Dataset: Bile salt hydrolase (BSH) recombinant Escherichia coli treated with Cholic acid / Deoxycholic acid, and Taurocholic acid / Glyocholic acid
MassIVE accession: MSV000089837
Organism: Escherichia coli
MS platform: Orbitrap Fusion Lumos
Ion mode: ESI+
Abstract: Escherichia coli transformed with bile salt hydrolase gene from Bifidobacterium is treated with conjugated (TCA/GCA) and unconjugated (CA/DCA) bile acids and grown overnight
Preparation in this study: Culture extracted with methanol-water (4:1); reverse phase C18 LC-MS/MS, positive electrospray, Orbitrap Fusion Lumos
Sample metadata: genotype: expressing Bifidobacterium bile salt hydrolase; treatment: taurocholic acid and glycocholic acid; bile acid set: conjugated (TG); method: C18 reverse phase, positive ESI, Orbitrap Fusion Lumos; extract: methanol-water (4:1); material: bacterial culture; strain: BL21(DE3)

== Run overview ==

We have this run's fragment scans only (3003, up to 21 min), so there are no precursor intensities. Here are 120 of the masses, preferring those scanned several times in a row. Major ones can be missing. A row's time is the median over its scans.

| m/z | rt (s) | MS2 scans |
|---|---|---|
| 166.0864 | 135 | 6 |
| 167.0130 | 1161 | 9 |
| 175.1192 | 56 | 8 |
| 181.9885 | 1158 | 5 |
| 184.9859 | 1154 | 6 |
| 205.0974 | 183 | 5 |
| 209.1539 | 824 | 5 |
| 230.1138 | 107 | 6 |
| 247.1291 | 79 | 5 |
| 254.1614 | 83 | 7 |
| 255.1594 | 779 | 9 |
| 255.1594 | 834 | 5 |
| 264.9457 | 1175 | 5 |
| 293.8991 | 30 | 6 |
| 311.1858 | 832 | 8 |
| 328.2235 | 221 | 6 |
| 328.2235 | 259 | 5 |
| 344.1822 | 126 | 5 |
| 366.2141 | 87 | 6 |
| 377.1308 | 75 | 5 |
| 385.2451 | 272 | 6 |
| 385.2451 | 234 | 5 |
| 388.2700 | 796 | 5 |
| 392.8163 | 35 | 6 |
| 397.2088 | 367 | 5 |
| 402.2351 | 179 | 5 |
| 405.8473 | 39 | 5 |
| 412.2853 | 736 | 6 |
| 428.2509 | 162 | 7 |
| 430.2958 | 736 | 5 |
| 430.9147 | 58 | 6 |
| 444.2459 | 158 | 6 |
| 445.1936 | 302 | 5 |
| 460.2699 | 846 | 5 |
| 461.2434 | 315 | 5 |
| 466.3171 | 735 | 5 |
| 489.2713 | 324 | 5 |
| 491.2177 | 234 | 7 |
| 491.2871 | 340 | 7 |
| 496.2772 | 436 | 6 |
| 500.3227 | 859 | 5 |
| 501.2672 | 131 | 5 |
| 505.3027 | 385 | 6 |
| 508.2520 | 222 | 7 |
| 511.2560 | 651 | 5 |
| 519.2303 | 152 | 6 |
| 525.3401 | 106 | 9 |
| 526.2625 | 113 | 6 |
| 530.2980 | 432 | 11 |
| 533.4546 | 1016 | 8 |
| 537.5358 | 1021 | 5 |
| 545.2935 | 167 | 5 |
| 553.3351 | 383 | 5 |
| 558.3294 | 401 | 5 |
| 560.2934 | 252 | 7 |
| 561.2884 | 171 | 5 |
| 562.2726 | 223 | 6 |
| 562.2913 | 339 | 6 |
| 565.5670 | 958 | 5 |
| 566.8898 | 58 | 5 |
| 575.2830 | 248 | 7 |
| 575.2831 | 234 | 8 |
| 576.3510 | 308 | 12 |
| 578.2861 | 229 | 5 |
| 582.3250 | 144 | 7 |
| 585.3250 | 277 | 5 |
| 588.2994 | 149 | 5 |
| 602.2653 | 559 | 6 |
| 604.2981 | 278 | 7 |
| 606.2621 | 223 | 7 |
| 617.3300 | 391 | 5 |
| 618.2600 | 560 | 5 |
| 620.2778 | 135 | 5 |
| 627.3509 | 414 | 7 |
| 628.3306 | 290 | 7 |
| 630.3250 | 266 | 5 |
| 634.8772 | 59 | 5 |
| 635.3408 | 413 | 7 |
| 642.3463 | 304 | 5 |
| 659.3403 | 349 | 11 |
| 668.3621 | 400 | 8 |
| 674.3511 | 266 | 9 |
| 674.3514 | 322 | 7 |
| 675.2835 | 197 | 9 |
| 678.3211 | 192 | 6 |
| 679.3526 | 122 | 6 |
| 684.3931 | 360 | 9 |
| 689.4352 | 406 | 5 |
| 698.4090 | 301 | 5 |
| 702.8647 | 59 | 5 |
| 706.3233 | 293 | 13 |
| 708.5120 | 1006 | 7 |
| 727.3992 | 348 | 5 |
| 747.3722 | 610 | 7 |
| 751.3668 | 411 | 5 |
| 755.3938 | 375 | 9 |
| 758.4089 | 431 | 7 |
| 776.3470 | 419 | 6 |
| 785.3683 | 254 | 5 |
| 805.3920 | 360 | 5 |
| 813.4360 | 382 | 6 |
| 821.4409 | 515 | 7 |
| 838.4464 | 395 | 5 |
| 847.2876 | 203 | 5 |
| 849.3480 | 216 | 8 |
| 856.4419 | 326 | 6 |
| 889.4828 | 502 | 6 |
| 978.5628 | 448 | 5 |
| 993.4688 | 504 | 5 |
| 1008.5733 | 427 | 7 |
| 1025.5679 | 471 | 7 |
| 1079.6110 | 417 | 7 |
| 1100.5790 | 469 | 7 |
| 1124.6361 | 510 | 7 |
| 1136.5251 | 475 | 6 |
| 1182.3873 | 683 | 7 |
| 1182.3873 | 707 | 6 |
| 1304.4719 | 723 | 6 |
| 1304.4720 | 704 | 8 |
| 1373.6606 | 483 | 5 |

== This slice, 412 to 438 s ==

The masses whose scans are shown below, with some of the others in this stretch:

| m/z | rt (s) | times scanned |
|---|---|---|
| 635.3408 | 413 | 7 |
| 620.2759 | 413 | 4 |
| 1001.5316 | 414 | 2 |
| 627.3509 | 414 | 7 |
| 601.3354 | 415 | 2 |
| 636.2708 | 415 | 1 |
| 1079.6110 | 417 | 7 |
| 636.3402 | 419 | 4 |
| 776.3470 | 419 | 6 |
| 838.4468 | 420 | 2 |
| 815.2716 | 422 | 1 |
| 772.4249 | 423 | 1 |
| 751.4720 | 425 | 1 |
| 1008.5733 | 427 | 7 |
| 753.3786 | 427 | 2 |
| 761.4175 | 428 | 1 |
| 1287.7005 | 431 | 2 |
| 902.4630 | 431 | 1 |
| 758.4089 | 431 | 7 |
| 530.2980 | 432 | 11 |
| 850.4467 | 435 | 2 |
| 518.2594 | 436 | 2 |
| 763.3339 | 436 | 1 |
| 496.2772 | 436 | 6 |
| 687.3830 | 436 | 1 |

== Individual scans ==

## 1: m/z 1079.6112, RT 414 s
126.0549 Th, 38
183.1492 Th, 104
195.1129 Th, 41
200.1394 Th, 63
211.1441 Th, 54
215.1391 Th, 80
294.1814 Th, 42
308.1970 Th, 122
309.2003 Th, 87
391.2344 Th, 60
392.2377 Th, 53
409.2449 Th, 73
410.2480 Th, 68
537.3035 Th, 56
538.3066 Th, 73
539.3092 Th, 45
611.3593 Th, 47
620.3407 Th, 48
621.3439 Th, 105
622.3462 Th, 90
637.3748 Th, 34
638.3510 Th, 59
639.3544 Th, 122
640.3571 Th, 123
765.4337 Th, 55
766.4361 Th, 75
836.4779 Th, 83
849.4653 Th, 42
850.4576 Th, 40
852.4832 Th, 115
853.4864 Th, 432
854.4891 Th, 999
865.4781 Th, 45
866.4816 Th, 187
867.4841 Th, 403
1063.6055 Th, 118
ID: Tentative composition C49H83N12O15+. Confidence 0.67.
Peaks: m/z 392.2377 C29H30N+; m/z 308.1970 C16H26N3O3+; m/z 294.1814 C15H24N3O3+; m/z 215.1391 C10H19N2O3+; m/z 211.1441 C11H19N2O2+; m/z 200.1394 C9H18N3O2+; m/z 195.1129 C10H15N2O2+; m/z 183.1492 C10H19N2O+

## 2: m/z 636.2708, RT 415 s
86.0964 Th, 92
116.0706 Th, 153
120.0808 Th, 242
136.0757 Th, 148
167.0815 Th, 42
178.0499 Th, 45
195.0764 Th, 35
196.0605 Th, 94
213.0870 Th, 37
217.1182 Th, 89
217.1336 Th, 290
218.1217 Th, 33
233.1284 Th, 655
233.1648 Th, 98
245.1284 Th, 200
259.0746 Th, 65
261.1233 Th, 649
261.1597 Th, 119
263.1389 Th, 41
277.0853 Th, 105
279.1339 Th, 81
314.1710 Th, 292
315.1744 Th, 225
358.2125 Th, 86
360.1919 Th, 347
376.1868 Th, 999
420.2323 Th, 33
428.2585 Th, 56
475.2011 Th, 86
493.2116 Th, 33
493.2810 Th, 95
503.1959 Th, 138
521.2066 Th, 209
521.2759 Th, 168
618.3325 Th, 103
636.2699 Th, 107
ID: Tentative composition C29H42N5O9S+. The call may need more than this one scan. Confidence 0.62.
Peaks: m/z 636.2699 C29H42N5O9S+ precursor; m/z 521.2066 C24H33N4O7S+; m/z 503.1959 C24H31N4O6S+; m/z 493.2810 C28H37N4O4+; m/z 475.2011 C23H31N4O5S+; m/z 428.2585 C21H38N3O4S+; m/z 314.1710 C14H24N3O5+; m/z 279.1339 C14H19N2O4+; m/z 263.1389 C14H19N2O3+; m/z 261.1597 C15H21N2O2+; m/z 261.1233 C14H17N2O3+; m/z 245.1284 C14H17N2O2+; m/z 233.1648 C14H21N2O+; m/z 233.1284 C13H17N2O2+; m/z 217.1336 C13H17N2O+; m/z 217.1182 C9H17N2O4+; m/z 196.0605 C9H10NO4+; m/z 178.0499 C9H8NO3+; m/z 167.0815 C8H11N2O2+; m/z 136.0757 C8H10NO+; m/z 120.0808 C8H10N+; m/z 116.0706 C5H10NO2+; m/z 86.0964 C5H12N+
Ranked candidates for C29H41N5O9S [M+H]+: CS(=O)CCC(NC(=O)C(N)CCC(=O)O)C(=O)N1CCCC1C(=O)NC(Cc1ccccc1)C(=O)N1CCCC1C(=O)O (in silico) (12%); none of these (88%)

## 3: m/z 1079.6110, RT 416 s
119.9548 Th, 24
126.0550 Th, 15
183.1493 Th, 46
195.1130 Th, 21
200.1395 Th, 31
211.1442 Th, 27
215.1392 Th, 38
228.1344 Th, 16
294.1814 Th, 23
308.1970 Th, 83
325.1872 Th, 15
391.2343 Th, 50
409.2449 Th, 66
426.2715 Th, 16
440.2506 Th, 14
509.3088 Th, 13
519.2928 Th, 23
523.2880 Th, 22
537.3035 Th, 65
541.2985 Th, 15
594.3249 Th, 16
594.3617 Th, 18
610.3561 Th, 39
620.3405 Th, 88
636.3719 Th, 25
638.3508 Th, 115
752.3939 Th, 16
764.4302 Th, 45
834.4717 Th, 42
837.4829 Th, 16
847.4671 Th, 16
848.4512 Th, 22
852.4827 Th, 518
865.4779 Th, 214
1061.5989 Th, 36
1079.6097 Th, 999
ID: C49H83N12O15+; most likely C49H82N12O15 as [M+H]+. No structure assigned. Confidence 0.90. Likely class: Polypeptides.
Peaks: m/z 1079.6097 C49H83N12O15+ precursor; m/z 1061.5989 C49H81N12O14+ (loss of H2O); m/z 308.1970 C16H26N3O3+; m/z 294.1814 C15H24N3O3+; m/z 215.1392 C10H19N2O3+; m/z 211.1442 C11H19N2O2+; m/z 200.1395 C9H18N3O2+; m/z 195.1130 C10H15N2O2+; m/z 183.1493 C10H19N2O+
Ranked candidates for C49H82N12O15 [M+H]+: CCC(C)C(NC(=O)C(N)CC(N)=O)C(=O)N1CCCC1C(=O)N1CCCC1C(=O)NC(CC(C)C)C(=O)NC(C(=O)NC(CCC(N)=O)C(=O)NC(C(=O)N1CCCC1C(=O)NC(C(=O)O)C(C)C)C(C)O)C(C)O (22%); none of these (78%)

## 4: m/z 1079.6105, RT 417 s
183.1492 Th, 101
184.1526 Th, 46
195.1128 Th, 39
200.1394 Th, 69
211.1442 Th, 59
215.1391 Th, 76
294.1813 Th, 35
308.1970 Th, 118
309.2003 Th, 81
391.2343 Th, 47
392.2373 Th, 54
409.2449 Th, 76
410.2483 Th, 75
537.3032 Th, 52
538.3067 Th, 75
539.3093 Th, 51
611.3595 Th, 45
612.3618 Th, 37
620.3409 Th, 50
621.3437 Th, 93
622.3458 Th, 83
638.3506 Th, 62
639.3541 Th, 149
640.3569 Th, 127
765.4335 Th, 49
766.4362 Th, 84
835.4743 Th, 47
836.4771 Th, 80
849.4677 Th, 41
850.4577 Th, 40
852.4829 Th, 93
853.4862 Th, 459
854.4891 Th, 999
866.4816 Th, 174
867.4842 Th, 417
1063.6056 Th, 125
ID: Tentative composition C49H83N12O15+. Confidence 0.67.
Peaks: m/z 849.4677 C35H65N10O14+; m/z 836.4771 C40H66N7O12+; m/z 410.2483 C29H32NO+; m/z 308.1970 C16H26N3O3+; m/z 215.1391 C10H19N2O3+; m/z 211.1442 C11H19N2O2+; m/z 200.1394 C9H18N3O2+; m/z 183.1492 C10H19N2O+

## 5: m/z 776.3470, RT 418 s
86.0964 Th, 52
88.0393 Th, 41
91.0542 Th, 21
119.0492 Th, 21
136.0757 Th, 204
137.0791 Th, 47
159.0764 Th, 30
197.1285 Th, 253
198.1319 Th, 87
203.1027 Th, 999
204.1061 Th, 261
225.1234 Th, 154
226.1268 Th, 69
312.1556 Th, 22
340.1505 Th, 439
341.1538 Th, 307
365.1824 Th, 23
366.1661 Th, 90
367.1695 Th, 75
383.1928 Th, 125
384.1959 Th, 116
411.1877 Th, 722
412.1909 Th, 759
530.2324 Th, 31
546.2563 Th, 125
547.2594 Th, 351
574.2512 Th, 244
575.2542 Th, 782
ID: C35H50N7O13+; most likely C35H49N7O13 as [M+H]+. No structure assigned. Confidence 0.79.
Peaks: m/z 574.2512 C27H36N5O9+; m/z 546.2563 C26H36N5O8+; m/z 412.1909 C27H26NO3+; m/z 411.1877 C18H27N4O7+; m/z 384.1959 C26H26NO2+; m/z 383.1928 C17H27N4O6+; m/z 367.1695 C26H23O2+; m/z 341.1538 C24H21O2+; m/z 225.1234 C11H17N2O3+; m/z 203.1027 C8H15N2O4+; m/z 197.1285 C10H17N2O2+; m/z 136.0757 C8H10NO+; m/z 88.0393 C3H6NO2+; m/z 86.0964 C5H12N+

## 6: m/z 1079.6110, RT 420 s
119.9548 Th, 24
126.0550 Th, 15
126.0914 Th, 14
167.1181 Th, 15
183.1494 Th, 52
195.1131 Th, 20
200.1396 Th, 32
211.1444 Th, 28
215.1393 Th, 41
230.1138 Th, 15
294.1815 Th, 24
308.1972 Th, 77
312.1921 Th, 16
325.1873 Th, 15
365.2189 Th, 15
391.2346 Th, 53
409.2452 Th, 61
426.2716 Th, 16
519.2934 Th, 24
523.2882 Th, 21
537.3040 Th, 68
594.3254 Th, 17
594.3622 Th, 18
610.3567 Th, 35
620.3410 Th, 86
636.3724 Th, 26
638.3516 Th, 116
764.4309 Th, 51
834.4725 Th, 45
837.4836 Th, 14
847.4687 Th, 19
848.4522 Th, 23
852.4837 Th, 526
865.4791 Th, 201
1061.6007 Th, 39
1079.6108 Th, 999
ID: C49H83N12O15+; most likely C49H82N12O15 as [M+H]+. No structure assigned. Confidence 0.90. Likely class: Polypeptides.
Peaks: m/z 1079.6108 C49H83N12O15+ precursor; m/z 1061.6007 C49H81N12O14+ (loss of H2O); m/z 308.1972 C16H26N3O3+; m/z 294.1815 C15H24N3O3+; m/z 215.1393 C10H19N2O3+; m/z 211.1444 C11H19N2O2+; m/z 200.1396 C9H18N3O2+; m/z 183.1494 C10H19N2O+
Ranked candidates for C49H82N12O15 [M+H]+: CCC(C)C(NC(=O)C(N)CC(N)=O)C(=O)N1CCCC1C(=O)N1CCCC1C(=O)NC(CC(C)C)C(=O)NC(C(=O)NC(CCC(N)=O)C(=O)NC(C(=O)N1CCCC1C(=O)NC(C(=O)O)C(C)C)C(C)O)C(C)O (22%); none of these (78%)

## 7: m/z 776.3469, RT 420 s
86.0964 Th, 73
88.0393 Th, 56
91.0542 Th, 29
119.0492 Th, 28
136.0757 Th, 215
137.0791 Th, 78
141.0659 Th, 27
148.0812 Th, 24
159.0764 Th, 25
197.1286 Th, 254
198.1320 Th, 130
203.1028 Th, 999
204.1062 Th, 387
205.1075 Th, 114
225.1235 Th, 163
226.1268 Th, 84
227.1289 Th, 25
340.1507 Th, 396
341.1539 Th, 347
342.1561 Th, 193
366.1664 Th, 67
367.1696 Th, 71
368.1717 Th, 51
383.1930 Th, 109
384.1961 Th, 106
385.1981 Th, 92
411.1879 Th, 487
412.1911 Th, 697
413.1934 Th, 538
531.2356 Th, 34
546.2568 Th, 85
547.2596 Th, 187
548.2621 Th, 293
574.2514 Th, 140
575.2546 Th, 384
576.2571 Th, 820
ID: C35H50N7O13+; most likely C35H49N7O13 as [M+H]+. No structure assigned. Confidence 0.89.
Peaks: m/z 575.2546 C24H39N4O12+; m/z 574.2514 C27H36N5O9+; m/z 548.2621 C28H34N7O5+; m/z 413.1934 C20H25N6O4+; m/z 412.1911 C27H26NO3+; m/z 411.1879 C18H27N4O7+; m/z 385.1981 C19H25N6O3+; m/z 384.1961 C26H26NO2+; m/z 383.1930 C17H27N4O6+; m/z 368.1717 C19H22N5O3+; m/z 367.1696 C26H23O2+; m/z 342.1561 C17H20N5O3+; m/z 341.1539 C24H21O2+; m/z 225.1235 C11H17N2O3+; m/z 203.1028 C8H15N2O4+; m/z 197.1286 C10H17N2O2+; m/z 136.0757 C8H10NO+; m/z 88.0393 C3H6NO2+; m/z 86.0964 C5H12N+

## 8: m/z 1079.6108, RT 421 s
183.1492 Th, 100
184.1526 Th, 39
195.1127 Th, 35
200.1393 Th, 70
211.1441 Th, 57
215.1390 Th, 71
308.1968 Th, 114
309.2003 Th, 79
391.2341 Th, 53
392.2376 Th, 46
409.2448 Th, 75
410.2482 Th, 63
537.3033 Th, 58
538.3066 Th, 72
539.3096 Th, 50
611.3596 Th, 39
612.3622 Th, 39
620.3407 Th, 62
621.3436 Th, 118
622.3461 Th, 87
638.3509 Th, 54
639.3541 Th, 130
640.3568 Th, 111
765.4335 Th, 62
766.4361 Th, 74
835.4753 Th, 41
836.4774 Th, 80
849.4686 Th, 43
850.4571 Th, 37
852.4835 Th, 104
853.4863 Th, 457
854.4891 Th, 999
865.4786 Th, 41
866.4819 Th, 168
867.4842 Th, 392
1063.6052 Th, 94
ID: Tentative composition C49H83N12O15+. Confidence 0.67.
Peaks: m/z 849.4686 C35H65N10O14+; m/z 836.4774 C40H66N7O12+; m/z 410.2482 C29H32NO+; m/z 392.2376 C29H30N+; m/z 308.1968 C16H26N3O3+; m/z 215.1390 C10H19N2O3+; m/z 211.1441 C11H19N2O2+; m/z 200.1393 C9H18N3O2+; m/z 183.1492 C10H19N2O+

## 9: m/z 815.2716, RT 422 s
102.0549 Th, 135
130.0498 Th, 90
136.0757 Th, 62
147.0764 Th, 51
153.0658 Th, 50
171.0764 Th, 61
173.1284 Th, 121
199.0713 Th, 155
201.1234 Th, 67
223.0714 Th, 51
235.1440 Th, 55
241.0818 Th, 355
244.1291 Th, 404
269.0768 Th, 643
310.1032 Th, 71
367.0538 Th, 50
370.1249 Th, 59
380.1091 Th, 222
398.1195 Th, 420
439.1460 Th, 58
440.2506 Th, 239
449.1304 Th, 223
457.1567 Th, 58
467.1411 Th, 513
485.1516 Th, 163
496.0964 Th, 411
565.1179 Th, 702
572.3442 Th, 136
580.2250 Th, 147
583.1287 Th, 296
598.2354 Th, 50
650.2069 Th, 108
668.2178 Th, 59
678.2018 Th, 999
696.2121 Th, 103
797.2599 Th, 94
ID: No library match. No formula scored well. Fragments with one fitting formula: 173.1284 C8H17N2O2+, 171.0764 C7H11N2O3+, 153.0658 C7H9N2O2+, 147.0764 C5H11N2O3+, 136.0757 C8H10NO+, 130.0498 C5H8NO3+, 102.0549 C4H8NO2+.

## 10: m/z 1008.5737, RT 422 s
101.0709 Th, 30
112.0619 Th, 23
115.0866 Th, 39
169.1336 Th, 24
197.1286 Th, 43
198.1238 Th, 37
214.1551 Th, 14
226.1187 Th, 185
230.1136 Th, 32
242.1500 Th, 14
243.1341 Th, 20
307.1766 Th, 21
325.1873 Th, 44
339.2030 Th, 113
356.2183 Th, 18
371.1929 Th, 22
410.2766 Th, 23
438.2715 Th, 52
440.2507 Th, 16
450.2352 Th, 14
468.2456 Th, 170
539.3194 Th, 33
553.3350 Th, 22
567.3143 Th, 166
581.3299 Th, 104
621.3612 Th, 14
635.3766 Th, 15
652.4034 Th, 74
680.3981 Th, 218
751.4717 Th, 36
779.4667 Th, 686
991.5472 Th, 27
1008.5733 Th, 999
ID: [M+H]+ of C46H77N11O14; a weak lead is CCC(C)C(NC(=O)C(CCC(=O)O)NC(=O)C(CC(C)C)NC(=O)C(CCC(N)=O)NC(=O)C1CCCN1C(=O)C(N)C(C)C)C(=O)NC(C(=O)N1CCCC1C(=O)NC(CC(N)=O)C(=O)O)C(C)C or something close to it. Confidence 0.51. Likely class: Peptidomimetics.
Peaks: m/z 1008.5733 C46H78N11O14+ precursor; m/z 325.1873 C15H25N4O4+; m/z 230.1136 C9H16N3O4+; m/z 226.1187 C10H16N3O3+; m/z 198.1238 C9H16N3O2+; m/z 197.1286 C10H17N2O2+; m/z 115.0866 C5H11N2O+; m/z 101.0709 C4H9N2O+
Ranked candidates for C46H77N11O14 [M+H]+: CCC(C)C(NC(=O)C(CCC(=O)O)NC(=O)C(CC(C)C)NC(=O)C(CCC(N)=O)NC(=O)C1CCCN1C(=O)C(N)C(C)C)C(=O)NC(C(=O)N1CCCC1C(=O)NC(CC(N)=O)C(=O)O)C(C)C (18%); none of these (82%)

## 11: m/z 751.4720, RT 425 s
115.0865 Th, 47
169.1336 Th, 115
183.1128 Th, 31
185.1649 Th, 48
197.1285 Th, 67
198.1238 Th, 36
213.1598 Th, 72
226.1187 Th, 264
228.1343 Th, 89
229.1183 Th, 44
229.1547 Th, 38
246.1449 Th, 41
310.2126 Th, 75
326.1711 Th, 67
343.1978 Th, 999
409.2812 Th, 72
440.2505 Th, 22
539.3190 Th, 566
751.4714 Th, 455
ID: C36H63N8O9+; most likely C36H62N8O9 as [M+H]+. No structure assigned. Confidence 0.81. Likely class: Carboxylic acids and derivatives.
Peaks: m/z 751.4714 C36H63N8O9+ precursor; m/z 539.3190 C25H43N6O7+; m/z 343.1978 C15H27N4O5+; m/z 326.1711 C15H24N3O5+; m/z 310.2126 C16H28N3O3+; m/z 246.1449 C10H20N3O4+; m/z 229.1183 C10H17N2O4+; m/z 228.1343 C10H18N3O3+; m/z 226.1187 C10H16N3O3+; m/z 213.1598 C11H21N2O2+; m/z 197.1285 C10H17N2O2+; m/z 185.1649 C10H21N2O+; m/z 169.1336 C9H17N2O+; m/z 115.0865 C5H11N2O+

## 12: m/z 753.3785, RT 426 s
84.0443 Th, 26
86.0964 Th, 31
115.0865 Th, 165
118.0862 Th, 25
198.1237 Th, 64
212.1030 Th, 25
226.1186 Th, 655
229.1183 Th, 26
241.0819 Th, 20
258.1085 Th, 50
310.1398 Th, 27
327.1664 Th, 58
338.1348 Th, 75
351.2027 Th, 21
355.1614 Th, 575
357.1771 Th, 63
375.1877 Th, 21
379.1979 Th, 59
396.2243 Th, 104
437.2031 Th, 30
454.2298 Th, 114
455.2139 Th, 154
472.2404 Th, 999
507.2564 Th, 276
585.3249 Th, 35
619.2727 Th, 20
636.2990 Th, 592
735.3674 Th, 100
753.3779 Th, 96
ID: C33H53N8O12+; most likely C33H52N8O12 as [M+H]+. No structure assigned. Confidence 0.87.
Peaks: m/z 753.3779 C33H53N8O12+ precursor; m/z 735.3674 C33H51N8O11+ (loss of H2O); m/z 636.2990 C28H42N7O10+; m/z 507.2564 C23H35N6O7+; m/z 472.2404 C20H34N5O8+; m/z 454.2298 C20H32N5O7+; m/z 396.2243 C18H30N5O5+; m/z 338.1348 C15H20N3O6+; m/z 327.1664 C14H23N4O5+; m/z 258.1085 C10H16N3O5+; m/z 226.1186 C10H16N3O3+; m/z 198.1237 C9H16N3O2+; m/z 115.0865 C5H11N2O+

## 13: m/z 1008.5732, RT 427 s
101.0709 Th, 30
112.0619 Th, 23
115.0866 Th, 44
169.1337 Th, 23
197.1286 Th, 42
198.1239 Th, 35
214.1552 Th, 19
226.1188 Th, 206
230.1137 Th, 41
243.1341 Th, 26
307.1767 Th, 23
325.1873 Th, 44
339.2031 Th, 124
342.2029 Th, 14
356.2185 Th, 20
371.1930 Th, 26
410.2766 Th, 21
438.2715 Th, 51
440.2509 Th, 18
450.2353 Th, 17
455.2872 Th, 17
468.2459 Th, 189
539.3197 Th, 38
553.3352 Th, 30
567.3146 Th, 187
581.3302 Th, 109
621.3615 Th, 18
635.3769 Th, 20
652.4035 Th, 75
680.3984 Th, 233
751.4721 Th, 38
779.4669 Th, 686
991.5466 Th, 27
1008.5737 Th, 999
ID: [M+H]+ of C46H77N11O14; a weak lead is CCC(C)C(NC(=O)C(CCC(=O)O)NC(=O)C(CC(C)C)NC(=O)C(CCC(N)=O)NC(=O)C1CCCN1C(=O)C(N)C(C)C)C(=O)NC(C(=O)N1CCCC1C(=O)NC(CC(N)=O)C(=O)O)C(C)C or something close to it. Confidence 0.51. Likely class: Peptidomimetics.
Peaks: m/z 1008.5737 C46H78N11O14+ precursor; m/z 230.1137 C9H16N3O4+; m/z 226.1188 C10H16N3O3+; m/z 198.1239 C9H16N3O2+; m/z 197.1286 C10H17N2O2+; m/z 115.0866 C5H11N2O+; m/z 101.0709 C4H9N2O+
Ranked candidates for C46H77N11O14 [M+H]+: CCC(C)C(NC(=O)C(CCC(=O)O)NC(=O)C(CC(C)C)NC(=O)C(CCC(N)=O)NC(=O)C1CCCN1C(=O)C(N)C(C)C)C(=O)NC(C(=O)N1CCCC1C(=O)NC(CC(N)=O)C(=O)O)C(C)C (18%); none of these (82%)

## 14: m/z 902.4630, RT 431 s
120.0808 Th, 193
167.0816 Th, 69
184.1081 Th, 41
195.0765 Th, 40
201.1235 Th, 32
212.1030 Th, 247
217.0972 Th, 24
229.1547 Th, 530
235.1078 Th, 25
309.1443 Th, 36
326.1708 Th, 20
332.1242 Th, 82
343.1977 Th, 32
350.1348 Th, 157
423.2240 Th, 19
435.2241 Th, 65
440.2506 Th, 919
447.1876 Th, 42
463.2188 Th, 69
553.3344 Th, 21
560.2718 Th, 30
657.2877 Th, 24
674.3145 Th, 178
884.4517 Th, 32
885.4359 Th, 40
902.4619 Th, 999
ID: [M+H]+ of C42H63N9O13; a weak lead is CCC(C)C(NC(=O)C1CCCN1C(=O)C(CC(N)=O)NC(=O)C1CCCN1C(=O)C(NC(=O)C(CC(=O)O)NC(=O)C(CO)NC(=O)C(N)Cc1ccccc1)C(C)CC)C(=O)O or something close to it. Confidence 0.50. Likely class: Peptidomimetics.
Peaks: m/z 902.4619 C42H64N9O13+ precursor; m/z 885.4359 C42H61N8O13+ (loss of NH3); m/z 674.3145 C31H44N7O10+; m/z 350.1348 C16H20N3O6+; m/z 332.1242 C16H18N3O5+; m/z 229.1547 C11H21N2O3+; m/z 212.1030 C9H14N3O3+; m/z 195.0765 C9H11N2O3+; m/z 184.1081 C8H14N3O2+; m/z 167.0816 C8H11N2O2+; m/z 120.0808 C8H10N+
Ranked candidates for C42H63N9O13 [M+H]+: CCC(C)C(NC(=O)C1CCCN1C(=O)C(CC(N)=O)NC(=O)C1CCCN1C(=O)C(NC(=O)C(CC(=O)O)NC(=O)C(CO)NC(=O)C(N)Cc1ccccc1)C(C)CC)C(=O)O (28%); none of these (72%)

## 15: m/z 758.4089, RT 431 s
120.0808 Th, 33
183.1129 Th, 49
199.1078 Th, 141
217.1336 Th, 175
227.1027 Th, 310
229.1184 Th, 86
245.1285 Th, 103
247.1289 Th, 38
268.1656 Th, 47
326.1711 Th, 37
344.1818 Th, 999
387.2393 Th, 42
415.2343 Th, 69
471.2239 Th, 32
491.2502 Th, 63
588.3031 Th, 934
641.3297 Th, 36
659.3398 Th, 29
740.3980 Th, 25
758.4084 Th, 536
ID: C37H56N7O10+; most likely C37H55N7O10 as [M+H]+. No structure assigned. Confidence 0.86. Likely class: Carboxylic acids and derivatives.
Peaks: m/z 758.4084 C37H56N7O10+ precursor; m/z 588.3031 C29H42N5O8+; m/z 491.2502 C24H35N4O7+; m/z 415.2343 C22H31N4O4+; m/z 387.2393 C21H31N4O3+; m/z 344.1818 C15H26N3O6+; m/z 268.1656 C13H22N3O3+; m/z 245.1285 C14H17N2O2+; m/z 229.1184 C10H17N2O4+; m/z 227.1027 C10H15N2O4+; m/z 217.1336 C13H17N2O+; m/z 199.1078 C9H15N2O3+; m/z 183.1129 C9H15N2O2+
Ranked candidates for C37H55N7O10 [M+H]+: CC(NC(=O)C(N)C(C)C)C(=O)N1CCCC1C(=O)NC(Cc1ccccc1)C(=O)N1CCCC1C(=O)NC(CCC(=O)O)C(=O)NC(C(=O)O)C(C)C (in silico) (22%); none of these (78%)

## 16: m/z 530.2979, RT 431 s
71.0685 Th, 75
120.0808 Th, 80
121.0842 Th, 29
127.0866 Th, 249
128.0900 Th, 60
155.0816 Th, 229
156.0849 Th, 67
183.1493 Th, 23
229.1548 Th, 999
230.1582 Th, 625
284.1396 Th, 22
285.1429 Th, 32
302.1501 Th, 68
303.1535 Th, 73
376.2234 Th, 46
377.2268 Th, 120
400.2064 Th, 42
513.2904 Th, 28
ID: [M+H]+ of C27H39N5O6; a weak lead is CCC(C)C(NC(=O)C1CCCN1C(=O)C(Cc1ccccc1)NC(=O)C1CCCN1C(=O)CN)C(=O)O or something close to it. Confidence 0.52. Likely class: Polypeptides.
Peaks: m/z 376.2234 C20H30N3O4+; m/z 302.1501 C16H20N3O3+; m/z 229.1548 C11H21N2O3+; m/z 155.0816 C7H11N2O2+; m/z 127.0866 C6H11N2O+; m/z 120.0808 C8H10N+
Ranked candidates for C27H39N5O6 [M+H]+: CCC(C)C(NC(=O)C1CCCN1C(=O)C(Cc1ccccc1)NC(=O)C1CCCN1C(=O)CN)C(=O)O (30%); CC(C)CC(NC(=O)C1CCCN1C(=O)C(Cc1ccccc1)NC(=O)C1CCCN1C(=O)CN)C(=O)O (11%); none of these (59%)

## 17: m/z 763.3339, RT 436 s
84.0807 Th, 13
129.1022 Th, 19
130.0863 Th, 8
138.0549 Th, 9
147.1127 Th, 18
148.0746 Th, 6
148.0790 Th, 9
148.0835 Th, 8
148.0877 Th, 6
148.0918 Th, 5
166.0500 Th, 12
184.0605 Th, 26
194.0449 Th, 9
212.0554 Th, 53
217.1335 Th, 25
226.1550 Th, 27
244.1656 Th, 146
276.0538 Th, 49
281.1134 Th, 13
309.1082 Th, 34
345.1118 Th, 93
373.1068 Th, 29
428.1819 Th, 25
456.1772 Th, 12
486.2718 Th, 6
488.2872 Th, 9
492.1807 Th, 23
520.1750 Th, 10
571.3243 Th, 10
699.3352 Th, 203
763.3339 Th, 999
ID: Tentative composition C35H51N6O11S+. Confidence 0.67.
Peaks: m/z 763.3339 C35H51N6O11S+ precursor; m/z 699.3352 C34H47N6O10+ (loss of CH4OS); m/z 571.3243 C29H43N6O6+; m/z 520.1750 C24H30N3O8S+; m/z 309.1082 C14H17N2O6+; m/z 281.1134 C13H17N2O5+; m/z 276.0538 C10H14NO6S+; m/z 244.1656 C11H22N3O3+; m/z 226.1550 C11H20N3O2+; m/z 217.1335 C13H17N2O+; m/z 212.0554 C9H10NO5+; m/z 194.0449 C9H8NO4+; m/z 184.0605 C8H10NO4+; m/z 166.0500 C8H8NO3+; m/z 147.1127 C6H15N2O2+; m/z 138.0549 C7H8NO2+; m/z 130.0863 C6H12NO2+; m/z 129.1022 C6H13N2O+; m/z 84.0807 C5H10N+

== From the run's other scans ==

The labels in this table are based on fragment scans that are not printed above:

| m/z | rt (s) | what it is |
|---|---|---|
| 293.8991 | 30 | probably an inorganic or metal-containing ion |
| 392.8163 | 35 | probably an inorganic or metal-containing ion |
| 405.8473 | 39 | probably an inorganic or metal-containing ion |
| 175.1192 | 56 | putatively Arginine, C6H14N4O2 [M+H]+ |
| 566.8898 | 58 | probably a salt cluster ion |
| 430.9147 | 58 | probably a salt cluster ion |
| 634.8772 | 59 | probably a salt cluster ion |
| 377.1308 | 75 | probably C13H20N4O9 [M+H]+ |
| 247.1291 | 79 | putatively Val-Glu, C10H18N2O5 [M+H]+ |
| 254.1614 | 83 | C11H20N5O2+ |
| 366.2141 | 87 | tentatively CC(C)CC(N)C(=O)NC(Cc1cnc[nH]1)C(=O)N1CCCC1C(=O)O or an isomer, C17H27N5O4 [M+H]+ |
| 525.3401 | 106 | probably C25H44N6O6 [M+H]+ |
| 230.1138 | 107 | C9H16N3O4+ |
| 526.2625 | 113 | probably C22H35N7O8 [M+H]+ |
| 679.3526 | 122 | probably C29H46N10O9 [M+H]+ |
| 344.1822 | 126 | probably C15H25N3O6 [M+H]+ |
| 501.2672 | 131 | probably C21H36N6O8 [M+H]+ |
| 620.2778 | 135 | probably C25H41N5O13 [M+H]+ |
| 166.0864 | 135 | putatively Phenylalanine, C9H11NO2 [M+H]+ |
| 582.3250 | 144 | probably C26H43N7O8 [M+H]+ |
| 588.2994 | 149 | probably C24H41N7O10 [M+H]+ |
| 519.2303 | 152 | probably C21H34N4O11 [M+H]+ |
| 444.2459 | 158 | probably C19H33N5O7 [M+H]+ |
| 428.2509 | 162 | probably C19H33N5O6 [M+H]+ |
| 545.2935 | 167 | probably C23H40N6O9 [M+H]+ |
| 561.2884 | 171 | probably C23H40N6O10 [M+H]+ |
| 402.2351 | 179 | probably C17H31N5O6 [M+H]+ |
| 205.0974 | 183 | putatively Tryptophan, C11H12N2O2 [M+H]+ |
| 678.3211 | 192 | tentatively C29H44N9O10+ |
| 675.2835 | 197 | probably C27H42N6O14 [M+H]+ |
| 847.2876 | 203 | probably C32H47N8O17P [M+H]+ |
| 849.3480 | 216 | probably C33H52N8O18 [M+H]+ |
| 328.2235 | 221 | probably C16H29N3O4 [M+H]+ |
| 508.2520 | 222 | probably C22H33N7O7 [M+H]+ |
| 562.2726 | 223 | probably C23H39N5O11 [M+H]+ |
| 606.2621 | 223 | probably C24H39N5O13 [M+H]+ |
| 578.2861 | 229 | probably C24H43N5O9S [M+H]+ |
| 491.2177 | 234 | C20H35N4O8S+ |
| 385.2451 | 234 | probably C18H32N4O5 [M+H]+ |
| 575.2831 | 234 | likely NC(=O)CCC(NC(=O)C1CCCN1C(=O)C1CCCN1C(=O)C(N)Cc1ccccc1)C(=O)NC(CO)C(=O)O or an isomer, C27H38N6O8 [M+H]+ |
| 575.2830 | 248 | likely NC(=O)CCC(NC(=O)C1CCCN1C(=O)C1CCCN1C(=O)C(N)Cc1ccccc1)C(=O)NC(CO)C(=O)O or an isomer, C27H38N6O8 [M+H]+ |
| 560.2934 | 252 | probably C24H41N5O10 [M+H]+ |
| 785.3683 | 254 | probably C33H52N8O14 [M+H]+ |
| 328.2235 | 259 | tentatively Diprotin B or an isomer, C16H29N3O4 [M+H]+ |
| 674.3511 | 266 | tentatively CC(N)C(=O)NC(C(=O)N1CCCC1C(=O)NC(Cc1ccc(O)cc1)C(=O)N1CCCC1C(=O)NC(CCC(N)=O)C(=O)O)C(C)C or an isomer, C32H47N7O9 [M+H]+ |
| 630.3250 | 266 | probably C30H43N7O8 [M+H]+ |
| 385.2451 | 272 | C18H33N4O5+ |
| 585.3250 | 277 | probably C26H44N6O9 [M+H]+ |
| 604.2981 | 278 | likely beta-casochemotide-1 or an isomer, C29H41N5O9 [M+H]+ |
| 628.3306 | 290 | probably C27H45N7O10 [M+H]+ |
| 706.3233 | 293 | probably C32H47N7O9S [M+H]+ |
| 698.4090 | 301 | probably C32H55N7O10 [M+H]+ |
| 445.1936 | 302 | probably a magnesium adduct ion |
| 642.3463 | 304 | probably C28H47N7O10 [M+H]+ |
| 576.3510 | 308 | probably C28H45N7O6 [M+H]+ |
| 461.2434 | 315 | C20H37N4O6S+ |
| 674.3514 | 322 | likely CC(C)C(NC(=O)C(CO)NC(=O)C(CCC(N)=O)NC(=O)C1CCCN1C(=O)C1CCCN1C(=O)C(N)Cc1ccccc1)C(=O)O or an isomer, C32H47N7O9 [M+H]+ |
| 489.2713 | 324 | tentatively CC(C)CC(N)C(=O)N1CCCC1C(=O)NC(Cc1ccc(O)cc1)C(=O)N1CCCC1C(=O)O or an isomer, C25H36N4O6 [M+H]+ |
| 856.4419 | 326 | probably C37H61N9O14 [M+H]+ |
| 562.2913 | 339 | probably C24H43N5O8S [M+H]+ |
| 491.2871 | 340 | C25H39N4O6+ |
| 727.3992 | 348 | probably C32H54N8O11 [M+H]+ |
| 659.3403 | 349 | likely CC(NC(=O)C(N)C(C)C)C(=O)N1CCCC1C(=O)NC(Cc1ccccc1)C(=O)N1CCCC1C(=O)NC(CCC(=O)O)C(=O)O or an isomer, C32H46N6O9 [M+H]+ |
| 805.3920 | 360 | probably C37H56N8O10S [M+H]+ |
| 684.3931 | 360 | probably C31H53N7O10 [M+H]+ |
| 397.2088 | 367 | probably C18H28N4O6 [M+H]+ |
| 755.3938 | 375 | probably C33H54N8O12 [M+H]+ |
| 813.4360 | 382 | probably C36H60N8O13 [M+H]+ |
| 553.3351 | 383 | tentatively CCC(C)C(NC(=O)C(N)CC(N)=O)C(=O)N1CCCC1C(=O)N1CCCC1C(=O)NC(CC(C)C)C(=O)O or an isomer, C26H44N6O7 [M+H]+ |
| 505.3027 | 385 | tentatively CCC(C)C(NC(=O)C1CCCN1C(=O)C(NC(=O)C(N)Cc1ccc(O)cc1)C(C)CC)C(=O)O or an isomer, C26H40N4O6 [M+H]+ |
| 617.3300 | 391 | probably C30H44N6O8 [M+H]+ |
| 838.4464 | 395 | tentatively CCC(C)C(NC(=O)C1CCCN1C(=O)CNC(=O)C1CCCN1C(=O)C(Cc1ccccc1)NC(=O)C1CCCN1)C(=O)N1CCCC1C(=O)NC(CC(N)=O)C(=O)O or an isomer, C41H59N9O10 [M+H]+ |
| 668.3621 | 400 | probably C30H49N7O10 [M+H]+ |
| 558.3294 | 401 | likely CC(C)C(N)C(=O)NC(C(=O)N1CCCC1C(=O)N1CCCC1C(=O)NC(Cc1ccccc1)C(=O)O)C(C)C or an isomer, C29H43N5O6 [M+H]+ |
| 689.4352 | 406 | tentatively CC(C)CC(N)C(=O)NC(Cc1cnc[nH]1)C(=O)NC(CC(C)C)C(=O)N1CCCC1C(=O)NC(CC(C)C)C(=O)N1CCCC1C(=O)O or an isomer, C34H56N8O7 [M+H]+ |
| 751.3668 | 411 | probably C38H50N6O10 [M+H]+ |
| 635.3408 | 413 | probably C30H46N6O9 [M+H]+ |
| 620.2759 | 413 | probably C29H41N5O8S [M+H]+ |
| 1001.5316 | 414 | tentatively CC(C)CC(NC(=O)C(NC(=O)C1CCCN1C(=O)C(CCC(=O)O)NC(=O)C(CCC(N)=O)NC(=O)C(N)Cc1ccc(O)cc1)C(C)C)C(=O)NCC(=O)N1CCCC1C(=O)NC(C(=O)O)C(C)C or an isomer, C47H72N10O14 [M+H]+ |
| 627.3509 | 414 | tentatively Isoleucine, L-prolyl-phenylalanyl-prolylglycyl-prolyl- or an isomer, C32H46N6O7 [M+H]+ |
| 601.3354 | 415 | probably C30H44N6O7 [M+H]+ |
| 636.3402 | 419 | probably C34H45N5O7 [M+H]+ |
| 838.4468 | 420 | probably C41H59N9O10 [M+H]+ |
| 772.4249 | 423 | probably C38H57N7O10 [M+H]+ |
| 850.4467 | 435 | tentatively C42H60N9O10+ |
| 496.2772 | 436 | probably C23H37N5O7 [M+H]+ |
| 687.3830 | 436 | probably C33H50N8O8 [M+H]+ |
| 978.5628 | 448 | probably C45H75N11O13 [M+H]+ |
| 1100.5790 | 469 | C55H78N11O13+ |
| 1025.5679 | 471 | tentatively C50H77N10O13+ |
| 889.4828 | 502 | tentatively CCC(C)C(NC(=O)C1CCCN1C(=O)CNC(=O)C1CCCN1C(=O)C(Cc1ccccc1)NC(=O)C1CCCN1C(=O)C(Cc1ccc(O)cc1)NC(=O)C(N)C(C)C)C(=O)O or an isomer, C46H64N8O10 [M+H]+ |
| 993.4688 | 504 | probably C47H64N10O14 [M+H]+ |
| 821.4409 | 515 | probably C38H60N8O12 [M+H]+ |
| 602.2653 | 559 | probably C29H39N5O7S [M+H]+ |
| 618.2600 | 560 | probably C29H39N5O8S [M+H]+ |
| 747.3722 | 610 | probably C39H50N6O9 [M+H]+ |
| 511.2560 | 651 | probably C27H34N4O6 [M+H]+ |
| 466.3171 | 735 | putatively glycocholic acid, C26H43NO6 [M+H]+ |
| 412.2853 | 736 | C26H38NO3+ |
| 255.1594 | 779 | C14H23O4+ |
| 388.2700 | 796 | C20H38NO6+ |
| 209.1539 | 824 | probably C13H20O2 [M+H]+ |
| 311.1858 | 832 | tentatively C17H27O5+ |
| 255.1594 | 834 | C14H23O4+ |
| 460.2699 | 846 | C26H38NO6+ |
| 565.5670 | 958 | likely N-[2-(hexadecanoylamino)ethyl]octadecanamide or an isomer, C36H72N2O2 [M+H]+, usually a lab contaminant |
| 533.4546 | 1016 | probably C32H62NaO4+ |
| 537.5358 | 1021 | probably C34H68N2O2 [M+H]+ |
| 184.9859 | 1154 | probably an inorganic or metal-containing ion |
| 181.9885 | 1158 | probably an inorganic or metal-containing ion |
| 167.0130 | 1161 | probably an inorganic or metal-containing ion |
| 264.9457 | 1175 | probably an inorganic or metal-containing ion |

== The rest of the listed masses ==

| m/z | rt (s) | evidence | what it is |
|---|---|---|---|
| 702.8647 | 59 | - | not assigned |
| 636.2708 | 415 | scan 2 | tentatively C29H42N5O9S+ |
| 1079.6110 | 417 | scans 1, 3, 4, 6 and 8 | probably C49H82N12O15 [M+H]+ |
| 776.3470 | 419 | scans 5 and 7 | probably C35H49N7O13 [M+H]+ |
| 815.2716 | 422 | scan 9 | not assigned |
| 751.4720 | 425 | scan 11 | probably C36H62N8O9 [M+H]+ |
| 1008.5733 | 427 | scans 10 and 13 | tentatively CCC(C)C(NC(=O)C(CCC(=O)O)NC(=O)C(CC(C)C)NC(=O)C(CCC(N)=O)NC(=O)C1CCCN1C(=O)C(N)C(C)C)C(=O)NC(C(=O)N1CCCC1C(=O)NC(CC(N)=O)C(=O)O)C(C)C or an isomer, C46H77N11O14 [M+H]+ |
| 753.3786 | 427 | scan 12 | probably C33H52N8O12 [M+H]+ |
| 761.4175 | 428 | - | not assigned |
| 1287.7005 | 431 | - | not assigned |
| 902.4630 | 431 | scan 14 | tentatively CCC(C)C(NC(=O)C1CCCN1C(=O)C(CC(N)=O)NC(=O)C1CCCN1C(=O)C(NC(=O)C(CC(=O)O)NC(=O)C(CO)NC(=O)C(N)Cc1ccccc1)C(C)CC)C(=O)O or an isomer, C42H63N9O13 [M+H]+ |
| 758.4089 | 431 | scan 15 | probably C37H55N7O10 [M+H]+ |
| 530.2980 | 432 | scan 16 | tentatively CCC(C)C(NC(=O)C1CCCN1C(=O)C(Cc1ccccc1)NC(=O)C1CCCN1C(=O)CN)C(=O)O or an isomer, C27H39N5O6 [M+H]+ |
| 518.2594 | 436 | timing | probably [M+Na]+ of the molecule that gives 496.2772 (C23H37N5O7) |
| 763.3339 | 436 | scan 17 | tentatively C35H51N6O11S+ |
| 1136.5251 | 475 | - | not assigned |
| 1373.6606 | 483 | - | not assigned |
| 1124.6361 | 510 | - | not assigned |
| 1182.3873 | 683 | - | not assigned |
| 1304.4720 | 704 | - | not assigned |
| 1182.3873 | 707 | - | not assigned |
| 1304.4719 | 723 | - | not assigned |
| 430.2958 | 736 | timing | probably [M+H-2H2O]+ of the molecule that gives 466.3171 (putatively glycocholic acid) |
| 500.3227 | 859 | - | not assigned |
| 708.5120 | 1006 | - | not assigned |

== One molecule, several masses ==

- At 436 s, 2 masses probably come from one molecule, C23H37N5O7: 496.2772 [M+H]+ and 518.2594 [M+Na]+.
- At 735 s, 2 masses probably come from one molecule, putatively glycocholic acid (C26H43NO6): 466.3171 [M+H]+ and 430.2958 [M+H-2H2O]+.